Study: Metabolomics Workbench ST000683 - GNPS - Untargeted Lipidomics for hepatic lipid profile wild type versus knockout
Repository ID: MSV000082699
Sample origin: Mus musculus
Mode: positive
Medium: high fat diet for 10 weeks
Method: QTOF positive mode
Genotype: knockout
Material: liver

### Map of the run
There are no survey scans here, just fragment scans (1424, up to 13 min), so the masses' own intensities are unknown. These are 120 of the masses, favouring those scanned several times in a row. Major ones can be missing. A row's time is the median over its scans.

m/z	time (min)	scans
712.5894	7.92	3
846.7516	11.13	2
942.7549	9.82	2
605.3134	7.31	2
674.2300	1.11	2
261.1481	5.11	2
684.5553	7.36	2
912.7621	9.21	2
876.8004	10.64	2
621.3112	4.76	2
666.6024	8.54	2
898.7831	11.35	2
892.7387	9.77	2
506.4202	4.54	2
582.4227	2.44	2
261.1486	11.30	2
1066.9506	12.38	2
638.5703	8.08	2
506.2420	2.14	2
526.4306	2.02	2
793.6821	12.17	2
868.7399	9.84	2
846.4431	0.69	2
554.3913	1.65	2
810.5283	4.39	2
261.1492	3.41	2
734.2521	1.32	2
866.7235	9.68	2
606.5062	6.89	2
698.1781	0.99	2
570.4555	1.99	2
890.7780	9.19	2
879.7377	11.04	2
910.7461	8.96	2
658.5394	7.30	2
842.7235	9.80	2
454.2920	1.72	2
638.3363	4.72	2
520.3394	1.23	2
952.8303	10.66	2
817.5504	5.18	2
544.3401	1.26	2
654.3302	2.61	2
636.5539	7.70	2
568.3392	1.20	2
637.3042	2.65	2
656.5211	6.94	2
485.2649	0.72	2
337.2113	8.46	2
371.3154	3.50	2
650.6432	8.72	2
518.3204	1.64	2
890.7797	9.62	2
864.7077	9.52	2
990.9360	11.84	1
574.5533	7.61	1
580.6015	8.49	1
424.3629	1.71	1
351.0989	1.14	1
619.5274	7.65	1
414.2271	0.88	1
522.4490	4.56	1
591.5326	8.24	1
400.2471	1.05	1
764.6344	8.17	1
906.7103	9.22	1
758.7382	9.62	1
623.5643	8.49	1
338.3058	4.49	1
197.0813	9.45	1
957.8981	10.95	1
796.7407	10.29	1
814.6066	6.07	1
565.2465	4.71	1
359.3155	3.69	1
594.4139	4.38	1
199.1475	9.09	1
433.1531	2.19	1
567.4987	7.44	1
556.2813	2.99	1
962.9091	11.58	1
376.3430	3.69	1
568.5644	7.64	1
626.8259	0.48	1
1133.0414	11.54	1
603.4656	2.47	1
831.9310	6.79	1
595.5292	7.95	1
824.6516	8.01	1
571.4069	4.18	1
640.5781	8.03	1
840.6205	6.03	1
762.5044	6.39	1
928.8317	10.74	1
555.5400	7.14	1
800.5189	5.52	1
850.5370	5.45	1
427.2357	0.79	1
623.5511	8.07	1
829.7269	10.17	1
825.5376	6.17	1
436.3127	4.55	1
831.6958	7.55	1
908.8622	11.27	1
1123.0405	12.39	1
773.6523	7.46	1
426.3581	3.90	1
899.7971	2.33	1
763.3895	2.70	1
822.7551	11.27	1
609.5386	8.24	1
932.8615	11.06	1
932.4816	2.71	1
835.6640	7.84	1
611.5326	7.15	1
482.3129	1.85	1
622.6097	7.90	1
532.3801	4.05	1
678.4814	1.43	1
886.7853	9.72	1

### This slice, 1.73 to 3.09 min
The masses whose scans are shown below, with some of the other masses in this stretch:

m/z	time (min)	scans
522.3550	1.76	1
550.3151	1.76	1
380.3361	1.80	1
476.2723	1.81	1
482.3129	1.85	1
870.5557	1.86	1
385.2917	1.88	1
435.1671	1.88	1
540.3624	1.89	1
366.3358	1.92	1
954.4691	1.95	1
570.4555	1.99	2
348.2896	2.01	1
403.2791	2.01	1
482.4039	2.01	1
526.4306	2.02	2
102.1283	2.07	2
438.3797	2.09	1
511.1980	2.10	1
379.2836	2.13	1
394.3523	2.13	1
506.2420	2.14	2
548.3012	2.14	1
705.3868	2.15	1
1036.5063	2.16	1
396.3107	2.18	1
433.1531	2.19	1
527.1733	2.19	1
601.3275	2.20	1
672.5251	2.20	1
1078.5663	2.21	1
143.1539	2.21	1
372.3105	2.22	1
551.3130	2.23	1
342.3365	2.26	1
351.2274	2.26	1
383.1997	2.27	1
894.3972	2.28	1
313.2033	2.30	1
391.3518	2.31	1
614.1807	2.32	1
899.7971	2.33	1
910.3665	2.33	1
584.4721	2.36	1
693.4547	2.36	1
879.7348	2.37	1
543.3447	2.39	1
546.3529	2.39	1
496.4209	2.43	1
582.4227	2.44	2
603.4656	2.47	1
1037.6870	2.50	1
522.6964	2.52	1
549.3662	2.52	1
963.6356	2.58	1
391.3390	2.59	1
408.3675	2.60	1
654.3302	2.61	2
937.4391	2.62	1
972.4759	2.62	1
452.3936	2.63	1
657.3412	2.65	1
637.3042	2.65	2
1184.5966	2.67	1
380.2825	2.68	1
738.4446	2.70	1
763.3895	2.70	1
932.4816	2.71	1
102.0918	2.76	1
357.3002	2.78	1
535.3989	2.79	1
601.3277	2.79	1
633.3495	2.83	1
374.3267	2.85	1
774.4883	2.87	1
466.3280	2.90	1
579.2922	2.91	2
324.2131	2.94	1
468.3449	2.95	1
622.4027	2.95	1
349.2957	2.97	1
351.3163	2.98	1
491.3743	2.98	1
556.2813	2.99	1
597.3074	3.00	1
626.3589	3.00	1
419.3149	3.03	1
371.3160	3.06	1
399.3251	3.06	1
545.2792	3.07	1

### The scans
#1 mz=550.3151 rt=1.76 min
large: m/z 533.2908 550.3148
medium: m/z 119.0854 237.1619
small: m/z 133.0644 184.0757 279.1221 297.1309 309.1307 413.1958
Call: Mass differences fit NH3 to 533.2908. Low-mass fragments fit 119.0854 C9H11+. Tentative formulas, best first: C25H48N3O8S+ 0.27.

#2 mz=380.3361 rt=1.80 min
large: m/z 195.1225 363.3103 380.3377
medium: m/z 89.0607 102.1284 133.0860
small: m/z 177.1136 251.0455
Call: Likely 3,6,9,12-Tetraoxatetracosan-1-ol, CCCCCCCCCCCCOCCOCCOCCOCCO or a close isomer (C20H42O5, [M+NH4]+). Likely class: Organooxygen compounds.
Peak formulas, by exact mass:
  195.1225 = C8H19O5+ (C12H27N lost)
  363.3103 = C20H43O5+ (NH3 lost)
  380.3377 = precursor

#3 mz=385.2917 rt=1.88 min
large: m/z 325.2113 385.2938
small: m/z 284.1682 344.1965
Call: Appears at about the same time as scan 2, and the two masses fit one molecule, C20H42O5, as [M+NH4]+ there and [M+Na]+ here. The ion is then C20H42NaO5+.

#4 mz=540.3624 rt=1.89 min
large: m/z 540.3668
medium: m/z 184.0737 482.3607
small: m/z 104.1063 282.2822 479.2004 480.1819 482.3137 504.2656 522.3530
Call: Tentative composition C26H55NO8P+.
Peak formulas, by exact mass:
  104.1063 = C5H14NO+
  184.0737 = C5H15NO4P+
  482.3607 = C24H53NO6P+ (C2H2O2 lost)
  522.3530 = C26H53NO7P+ (H2O lost)
  540.3668 = precursor

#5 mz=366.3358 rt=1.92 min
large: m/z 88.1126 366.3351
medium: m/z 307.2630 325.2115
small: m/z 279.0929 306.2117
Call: Tentative composition C23H44NO2+.
Peak formulas, by exact mass:
  88.1126 = C5H14N+
  307.2630 = C20H35O2+ (C3H9N lost)
  366.3351 = precursor

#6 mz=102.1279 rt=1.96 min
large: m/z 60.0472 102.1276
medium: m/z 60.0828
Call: Tentative composition C6H16N+.

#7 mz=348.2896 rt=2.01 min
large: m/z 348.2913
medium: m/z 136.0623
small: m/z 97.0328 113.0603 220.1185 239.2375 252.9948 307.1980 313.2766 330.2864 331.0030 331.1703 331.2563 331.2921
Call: Tentative composition C22H38NO2+. This scan alone may not settle the call.

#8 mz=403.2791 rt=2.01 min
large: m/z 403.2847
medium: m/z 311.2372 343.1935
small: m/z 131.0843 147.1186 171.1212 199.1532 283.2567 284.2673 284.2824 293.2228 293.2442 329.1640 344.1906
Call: Not annotated.

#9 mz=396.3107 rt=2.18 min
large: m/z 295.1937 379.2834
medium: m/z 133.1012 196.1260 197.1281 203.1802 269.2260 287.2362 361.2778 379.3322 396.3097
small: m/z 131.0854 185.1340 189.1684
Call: Composition C23H42NO4+; not identified further.
Peak formulas, by exact mass:
  131.0854 = C10H11+
  133.1012 = C10H13+
  185.1340 = C14H17+
  196.1260 = C15H16+•
  203.1802 = C15H23+ (C8H19NO4 lost)
  269.2260 = C20H29+
  287.2362 = C20H31O+
  379.2834 = C23H39O4+ (NH3 lost)
  396.3097 = precursor

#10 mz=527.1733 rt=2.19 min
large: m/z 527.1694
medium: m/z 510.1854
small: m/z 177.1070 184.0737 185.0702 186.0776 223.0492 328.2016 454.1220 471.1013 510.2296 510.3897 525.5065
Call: Tentative composition C23H38KO7P2+. This ion alone may not settle the call.

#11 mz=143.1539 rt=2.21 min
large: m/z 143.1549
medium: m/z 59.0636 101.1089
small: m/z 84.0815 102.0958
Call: Tentative composition C8H19N2+. This ion alone may not settle the call.

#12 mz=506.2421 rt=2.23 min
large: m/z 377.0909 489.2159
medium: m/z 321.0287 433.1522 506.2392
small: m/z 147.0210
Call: C23H42NO7P2+; most likely C23H38O7P2 as [M+NH4]+. No structure assigned.
Peak formulas, by exact mass:
  147.0210 = C5H8O3P+
  321.0287 = C11H15O7P2+ (C12H27N lost)
  377.0909 = C15H23O7P2+ (C8H19N lost)
  433.1522 = C19H31O7P2+ (C4H11N lost)
  489.2159 = C23H39O7P2+ (NH3 lost)
  506.2392 = precursor
Ranked candidates for C23H38O7P2 [M+NH4]+:
  18% CC(C)(C)c1cc(C(C)(C)C)c(OP2OCC3(CO2)COP(=O)(O)OC3)c(C(C)(C)C)c1 (in silico)
  82% other

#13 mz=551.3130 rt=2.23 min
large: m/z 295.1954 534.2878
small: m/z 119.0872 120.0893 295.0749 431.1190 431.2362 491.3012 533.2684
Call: Mass differences fit NH3 to 534.2878.

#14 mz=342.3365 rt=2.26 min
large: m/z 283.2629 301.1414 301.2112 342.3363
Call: Composition C21H44NO2+; not identified further. Some main peaks are unassigned, so the spectrum may be mixed.

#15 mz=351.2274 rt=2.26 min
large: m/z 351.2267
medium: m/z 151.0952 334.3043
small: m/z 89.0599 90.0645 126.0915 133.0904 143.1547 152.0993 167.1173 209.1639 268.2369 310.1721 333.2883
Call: Low-mass fragments fit 143.1547 C8H19N2+, 89.0599 C4H9O2+.

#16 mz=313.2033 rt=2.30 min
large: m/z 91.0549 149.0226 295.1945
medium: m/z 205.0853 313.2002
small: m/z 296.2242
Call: Mass differences fit H2O to 295.1945. Low-mass fragments fit 91.0549 C7H7+.

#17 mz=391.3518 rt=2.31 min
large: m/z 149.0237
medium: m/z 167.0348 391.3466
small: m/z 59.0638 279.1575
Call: Composition C21H47N2O4+; not identified further. This ion alone may not settle the call.

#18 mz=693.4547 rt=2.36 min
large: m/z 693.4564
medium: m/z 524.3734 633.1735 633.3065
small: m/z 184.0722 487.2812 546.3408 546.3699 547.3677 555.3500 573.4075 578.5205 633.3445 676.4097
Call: Tentative composition C34H70KO11+. This ion alone may not settle the call.

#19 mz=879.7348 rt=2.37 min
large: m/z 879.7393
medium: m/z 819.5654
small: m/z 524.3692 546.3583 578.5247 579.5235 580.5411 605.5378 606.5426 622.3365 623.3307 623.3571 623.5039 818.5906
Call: Tentative composition C52H99N2O8+. This ion alone may not settle the call.

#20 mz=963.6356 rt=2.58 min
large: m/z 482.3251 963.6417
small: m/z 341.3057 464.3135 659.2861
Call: Composition C46H97N2O14P2+; not identified further. Likely class: Glycerophospholipids.

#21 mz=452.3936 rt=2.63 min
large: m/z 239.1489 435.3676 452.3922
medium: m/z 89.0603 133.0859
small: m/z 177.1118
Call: C24H54NO6+; most likely C24H50O6 as [M+NH4]+. No structure assigned. Likely class: Organooxygen compounds.
Peak formulas, by exact mass:
  239.1489 = C10H23O6+
  435.3676 = C24H51O6+ (NH3 lost)
  452.3922 = precursor
Ranked candidates for C24H50O6 [M+NH4]+:
  43% CCCCCCCCCCCCCCOCCOCCOCCOCCOCCO
  5% CCCCCCCCCCCCC(C)OCCOCCOCCOCCOCCO (in silico)
  52% other

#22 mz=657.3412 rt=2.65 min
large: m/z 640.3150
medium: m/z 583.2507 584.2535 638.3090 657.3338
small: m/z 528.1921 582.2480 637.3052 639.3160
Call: Mass differences fit NH3 to 640.3150. Tentative formulas, best first: C41H45N4O4+ 0.16; C28H53N2O15+ 0.14.

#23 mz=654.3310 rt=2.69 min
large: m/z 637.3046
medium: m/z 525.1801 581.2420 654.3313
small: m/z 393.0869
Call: Tentatively CC(C)(C)c1ccc(OP2(=O)OCC3(CO2)COP(=O)(Oc2ccc(C(C)(C)C)cc2C(C)(C)C)OC3)c(C(C)(C)C)c1 (C33H50O8P2, [M+NH4]+).
Peak formulas, by exact mass:
  393.0869 = C15H23O8P2+
  525.1801 = C25H35O8P2+ (C8H19N lost)
  581.2420 = C29H43O8P2+ (C4H11N lost)
  637.3046 = C33H51O8P2+ (NH3 lost)
  654.3313 = precursor
Ranked candidates for C33H50O8P2 [M+NH4]+:
  63% CC(C)(C)c1ccc(OP2(=O)OCC3(CO2)COP(=O)(Oc2ccc(C(C)(C)C)cc2C(C)(C)C)OC3)c(C(C)(C)C)c1
  37% other

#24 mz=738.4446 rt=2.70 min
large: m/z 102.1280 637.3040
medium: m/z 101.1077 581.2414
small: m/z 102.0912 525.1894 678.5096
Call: Low-mass fragments fit 102.1280 C6H16N+, 101.1077 C5H13N2+.

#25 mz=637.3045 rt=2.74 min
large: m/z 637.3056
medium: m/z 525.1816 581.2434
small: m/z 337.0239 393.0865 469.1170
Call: Elutes with scan 23, and the two masses fit one molecule, C33H50O8P2, as [M+NH4]+ there and [M+H]+ here. So this ion is probably C33H51O8P2+.
Peak formulas, by exact mass:
  393.0865 = C15H23O8P2+
  469.1170 = C21H27O8P2+ (C12H24 lost)
  525.1816 = C25H35O8P2+ (C8H16 lost)
  581.2434 = C29H43O8P2+ (C4H8 lost)
  637.3056 = precursor

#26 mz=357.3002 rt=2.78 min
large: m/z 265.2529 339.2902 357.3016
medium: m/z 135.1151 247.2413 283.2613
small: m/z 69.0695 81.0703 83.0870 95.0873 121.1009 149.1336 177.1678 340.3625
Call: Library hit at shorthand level: MG 18:1 | C21H40O4 | [M+H]+. The chain is known only by its carbons and double bonds. Belongs to monoacylglycerol.
Peak formulas, by exact mass:
  81.0703 = C6H9+
  121.1009 = C9H13+
  149.1336 = C11H17+
  247.2413 = C18H31+
  265.2529 = C18H33O+ (C3H8O3 lost)
  283.2613 = C18H35O2+ (C3H6O2 lost)
  339.2902 = C21H39O3+ (H2O lost)
  357.3016 = precursor

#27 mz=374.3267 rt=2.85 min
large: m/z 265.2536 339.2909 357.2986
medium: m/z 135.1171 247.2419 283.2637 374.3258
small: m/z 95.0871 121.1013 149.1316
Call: Comes out with scan 26, and the two masses fit one molecule, C21H40O4, as [M+H]+ there and [M+NH4]+ here. Lipid MG 18:1 (C21H40O4, [M+NH4]+); chains and positions are not fixed.
Peak formulas, by exact mass:
  121.1013 = C9H13+
  135.1171 = C10H15+
  149.1316 = C11H17+
  247.2419 = C18H31+
  265.2536 = C18H33O+
  283.2637 = C18H35O2+ (C3H9NO2 lost)
  339.2909 = C21H39O3+ (H2O + NH3 lost)
  357.2986 = C21H41O4+ (NH3 lost)
  374.3258 = precursor

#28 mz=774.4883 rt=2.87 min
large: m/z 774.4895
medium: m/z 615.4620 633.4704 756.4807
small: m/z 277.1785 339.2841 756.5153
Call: Mass differences fit H2O to 756.4807, C2H8NO4P to 633.4704.

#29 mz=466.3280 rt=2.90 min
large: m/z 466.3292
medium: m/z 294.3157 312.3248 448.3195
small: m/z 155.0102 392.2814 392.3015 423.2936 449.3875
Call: C23H49NO6P+; most likely C23H48NO6P as [M+H]+. No structure assigned. Likely class: Glycerophospholipids.
Peak formulas, by exact mass:
  155.0102 = C3H8O5P+
  294.3157 = C20H40N+ (C3H9O6P lost)
  312.3248 = C20H42NO+ (C3H7O5P lost)
  448.3195 = C23H47NO5P+ (H2O lost)
  466.3292 = precursor

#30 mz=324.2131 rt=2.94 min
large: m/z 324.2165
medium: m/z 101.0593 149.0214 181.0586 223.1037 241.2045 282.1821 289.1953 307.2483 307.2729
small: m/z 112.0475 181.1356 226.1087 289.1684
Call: No annotation.

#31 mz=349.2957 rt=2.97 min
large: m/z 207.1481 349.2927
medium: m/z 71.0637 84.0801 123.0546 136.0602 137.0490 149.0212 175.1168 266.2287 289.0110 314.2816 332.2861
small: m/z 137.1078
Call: Low-mass fragments fit 137.1078 C8H13N2+, 84.0801 C5H10N+.

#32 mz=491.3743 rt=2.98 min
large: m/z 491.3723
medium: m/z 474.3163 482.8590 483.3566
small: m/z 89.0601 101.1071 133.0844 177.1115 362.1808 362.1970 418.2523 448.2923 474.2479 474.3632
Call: Low-mass fragments fit 101.1071 C5H13N2+, 89.0601 C4H9O2+.

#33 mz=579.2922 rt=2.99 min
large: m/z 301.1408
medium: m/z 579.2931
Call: Composition C32H44NaO8+; not identified further. This scan alone may not settle the call.
Peak formulas, by exact mass:
  301.1408 = C16H22NaO4+
  579.2931 = precursor

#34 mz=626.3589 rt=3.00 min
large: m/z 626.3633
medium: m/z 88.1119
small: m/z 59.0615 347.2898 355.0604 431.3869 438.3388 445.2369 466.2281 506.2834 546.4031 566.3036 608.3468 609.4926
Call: Mass differences fit H2O to 608.3468, SO3 to 546.4031. Low-mass fragments fit 88.1119 C5H14N+, 59.0615 C2H7N2+. Tentative formulas, best first: C38H48N3O5+ 0.28.

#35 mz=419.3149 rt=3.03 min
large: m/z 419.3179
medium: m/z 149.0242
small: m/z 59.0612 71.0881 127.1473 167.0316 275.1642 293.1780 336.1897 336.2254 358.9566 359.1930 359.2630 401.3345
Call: Low-mass fragments fit 127.1473 C9H19+, 59.0612 C2H7N2+.

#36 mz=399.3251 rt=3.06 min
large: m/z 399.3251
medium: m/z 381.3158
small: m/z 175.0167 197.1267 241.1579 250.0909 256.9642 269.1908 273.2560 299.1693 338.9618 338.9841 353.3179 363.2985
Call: Composition C27H43O2+; not identified further. Likely class: Steroids and steroid derivatives.
Peak formulas, by exact mass:
  241.1579 = C17H21O+ (C10H22O lost)
  269.1908 = C19H25O+ (C8H18O lost)
  273.2560 = C20H33+ (C7H10O2 lost)
  353.3179 = C26H41+ (CH2O2 lost)
  381.3158 = C27H41O+ (H2O lost)
  399.3251 = precursor
Ranked candidates:
  15% CC(C)CCCC(C)C1CCC2C3=CC=C4CC(O)C5OC5C4(C)C3CCC21C as [M+H]+
  13% DHCEO, CC(C)CCCC(C)C1CCC2C3=CC(=O)C4(O)CC(O)CCC4(C)C3CCC21C as [M+H-H2O]+
  72% other

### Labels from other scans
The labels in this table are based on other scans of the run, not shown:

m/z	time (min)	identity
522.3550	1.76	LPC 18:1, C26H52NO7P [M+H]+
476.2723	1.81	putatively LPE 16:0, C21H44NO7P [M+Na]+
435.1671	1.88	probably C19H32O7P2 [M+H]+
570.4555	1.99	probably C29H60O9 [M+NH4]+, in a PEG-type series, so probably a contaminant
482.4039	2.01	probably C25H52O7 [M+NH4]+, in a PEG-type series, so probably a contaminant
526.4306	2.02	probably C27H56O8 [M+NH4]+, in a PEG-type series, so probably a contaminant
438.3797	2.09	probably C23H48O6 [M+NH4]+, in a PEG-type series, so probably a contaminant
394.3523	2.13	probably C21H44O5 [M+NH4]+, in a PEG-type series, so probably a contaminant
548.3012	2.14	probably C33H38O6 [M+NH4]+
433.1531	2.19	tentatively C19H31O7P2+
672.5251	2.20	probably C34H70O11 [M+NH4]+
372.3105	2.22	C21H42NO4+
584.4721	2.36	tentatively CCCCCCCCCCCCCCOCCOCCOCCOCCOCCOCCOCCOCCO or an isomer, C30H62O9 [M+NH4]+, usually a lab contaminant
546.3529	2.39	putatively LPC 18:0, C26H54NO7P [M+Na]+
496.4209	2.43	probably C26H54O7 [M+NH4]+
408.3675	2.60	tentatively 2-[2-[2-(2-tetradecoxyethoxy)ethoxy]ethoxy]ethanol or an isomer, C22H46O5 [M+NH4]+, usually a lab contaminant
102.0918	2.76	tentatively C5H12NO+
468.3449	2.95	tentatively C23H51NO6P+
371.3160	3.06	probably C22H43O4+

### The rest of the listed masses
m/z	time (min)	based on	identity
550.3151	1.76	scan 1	no label
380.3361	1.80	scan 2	likely 3,6,9,12-Tetraoxatetracosan-1-ol or an isomer, C20H42O5 [M+NH4]+, usually a lab contaminant
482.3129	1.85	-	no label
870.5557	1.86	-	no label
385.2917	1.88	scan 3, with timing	probably [M+Na]+ of the molecule that gives 380.3361 (likely 3,6,9,12-Tetraoxatetracosan-1-ol or an isomer), usually a lab contaminant
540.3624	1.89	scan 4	tentatively C26H55NO8P+
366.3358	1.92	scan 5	tentatively C23H44NO2+
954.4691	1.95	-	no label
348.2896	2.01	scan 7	tentatively C22H38NO2+
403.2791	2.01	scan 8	no label
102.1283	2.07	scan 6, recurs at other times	tentatively C6H16N+ (perhaps background, or a peak's tail)
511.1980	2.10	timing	probably [M+Na]+ of the molecule that gives 506.2420 (C23H38O7P2)
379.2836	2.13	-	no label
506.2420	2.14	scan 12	probably C23H38O7P2 [M+NH4]+
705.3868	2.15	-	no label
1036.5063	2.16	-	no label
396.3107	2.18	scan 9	C23H42NO4+
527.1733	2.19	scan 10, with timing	probably [M+K]+ of the molecule that gives 506.2420 (C23H38O7P2)
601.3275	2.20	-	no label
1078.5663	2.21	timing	probably [2M+NH4]+ of the molecule that gives 548.3012 (C33H38O6)
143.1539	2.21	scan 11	tentatively C8H19N2+
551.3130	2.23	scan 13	no label
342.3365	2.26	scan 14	probably C21H44NO2+ (the spectrum may be mixed)
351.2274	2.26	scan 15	no label
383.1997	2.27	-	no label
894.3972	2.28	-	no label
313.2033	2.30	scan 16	no label
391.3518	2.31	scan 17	probably C21H47N2O4+
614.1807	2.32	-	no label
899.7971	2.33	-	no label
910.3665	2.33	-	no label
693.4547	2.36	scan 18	tentatively C34H70KO11+
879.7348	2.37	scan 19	tentatively C52H99N2O8+
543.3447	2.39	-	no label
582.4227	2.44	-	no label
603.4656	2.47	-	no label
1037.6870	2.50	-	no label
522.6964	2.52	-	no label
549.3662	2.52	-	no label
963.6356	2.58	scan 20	C46H97N2O14P2+
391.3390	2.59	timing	probably [M+H]+ of the molecule that gives 408.3675 (C22H46O5), usually a lab contaminant
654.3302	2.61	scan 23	tentatively CC(C)(C)c1ccc(OP2(=O)OCC3(CO2)COP(=O)(Oc2ccc(C(C)(C)C)cc2C(C)(C)C)OC3)c(C(C)(C)C)c1, C33H50O8P2 [M+NH4]+, usually a lab contaminant
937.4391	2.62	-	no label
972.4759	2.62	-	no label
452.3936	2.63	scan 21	probably C24H50O6 [M+NH4]+
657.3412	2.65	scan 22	no label
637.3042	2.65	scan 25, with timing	probably [M+H]+ of the molecule that gives 654.3302 (C33H50O8P2), usually a lab contaminant
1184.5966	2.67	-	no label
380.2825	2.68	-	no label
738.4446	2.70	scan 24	no label
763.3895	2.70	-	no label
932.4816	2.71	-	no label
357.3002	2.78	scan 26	putatively MG 18:1, C21H40O4 [M+H]+
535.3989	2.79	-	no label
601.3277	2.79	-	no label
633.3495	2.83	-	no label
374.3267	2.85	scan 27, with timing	probably [M+NH4]+ of the molecule that gives 357.3002 (putatively MG 18:1)
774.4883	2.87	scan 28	no label
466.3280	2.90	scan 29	probably C23H48NO6P [M+H]+
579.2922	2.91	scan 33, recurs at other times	probably C32H44NaO8+ (perhaps background, or a peak's tail)
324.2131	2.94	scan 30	no label
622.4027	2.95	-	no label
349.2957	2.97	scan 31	no label
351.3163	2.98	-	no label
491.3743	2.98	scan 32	no label
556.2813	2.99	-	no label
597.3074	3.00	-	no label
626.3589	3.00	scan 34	no label
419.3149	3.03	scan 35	no label
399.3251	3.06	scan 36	C27H43O2+
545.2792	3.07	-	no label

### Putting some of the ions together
- At 1.80 min, 2 masses probably come from one molecule, likely 3,6,9,12-Tetraoxatetracosan-1-ol or an isomer (C20H42O5), usually a lab contaminant: 380.3361 [M+NH4]+ and 385.2917 [M+Na]+.
- At 2.14 min, 3 masses probably come from one molecule, C23H38O7P2: 506.2420 [M+NH4]+, 511.1980 [M+Na]+ and 527.1733 [M+K]+.
- At 2.14 min, 2 masses probably come from one molecule, C33H38O6: 548.3012 [M+NH4]+ and 1078.5663 [2M+NH4]+.
- At 2.60 min, 2 masses probably come from one molecule, tentatively 2-[2-[2-(2-tetradecoxyethoxy)ethoxy]ethoxy]ethanol or an isomer (C22H46O5), usually a lab contaminant: 408.3675 [M+NH4]+ and 391.3390 [M+H]+.
- At 2.61 min, 2 masses probably come from one molecule, tentatively CC(C)(C)c1ccc(OP2(=O)OCC3(CO2)COP(=O)(Oc2ccc(C(C)(C)C)cc2C(C)(C)C)OC3)c(C(C)(C)C)c1 (C33H50O8P2), usually a lab contaminant: 654.3302 [M+NH4]+ and 637.3042 [M+H]+.
- At 2.78 min, 2 masses probably come from one molecule, putatively MG 18:1 (C21H40O4): 357.3002 [M+H]+ and 374.3267 [M+NH4]+.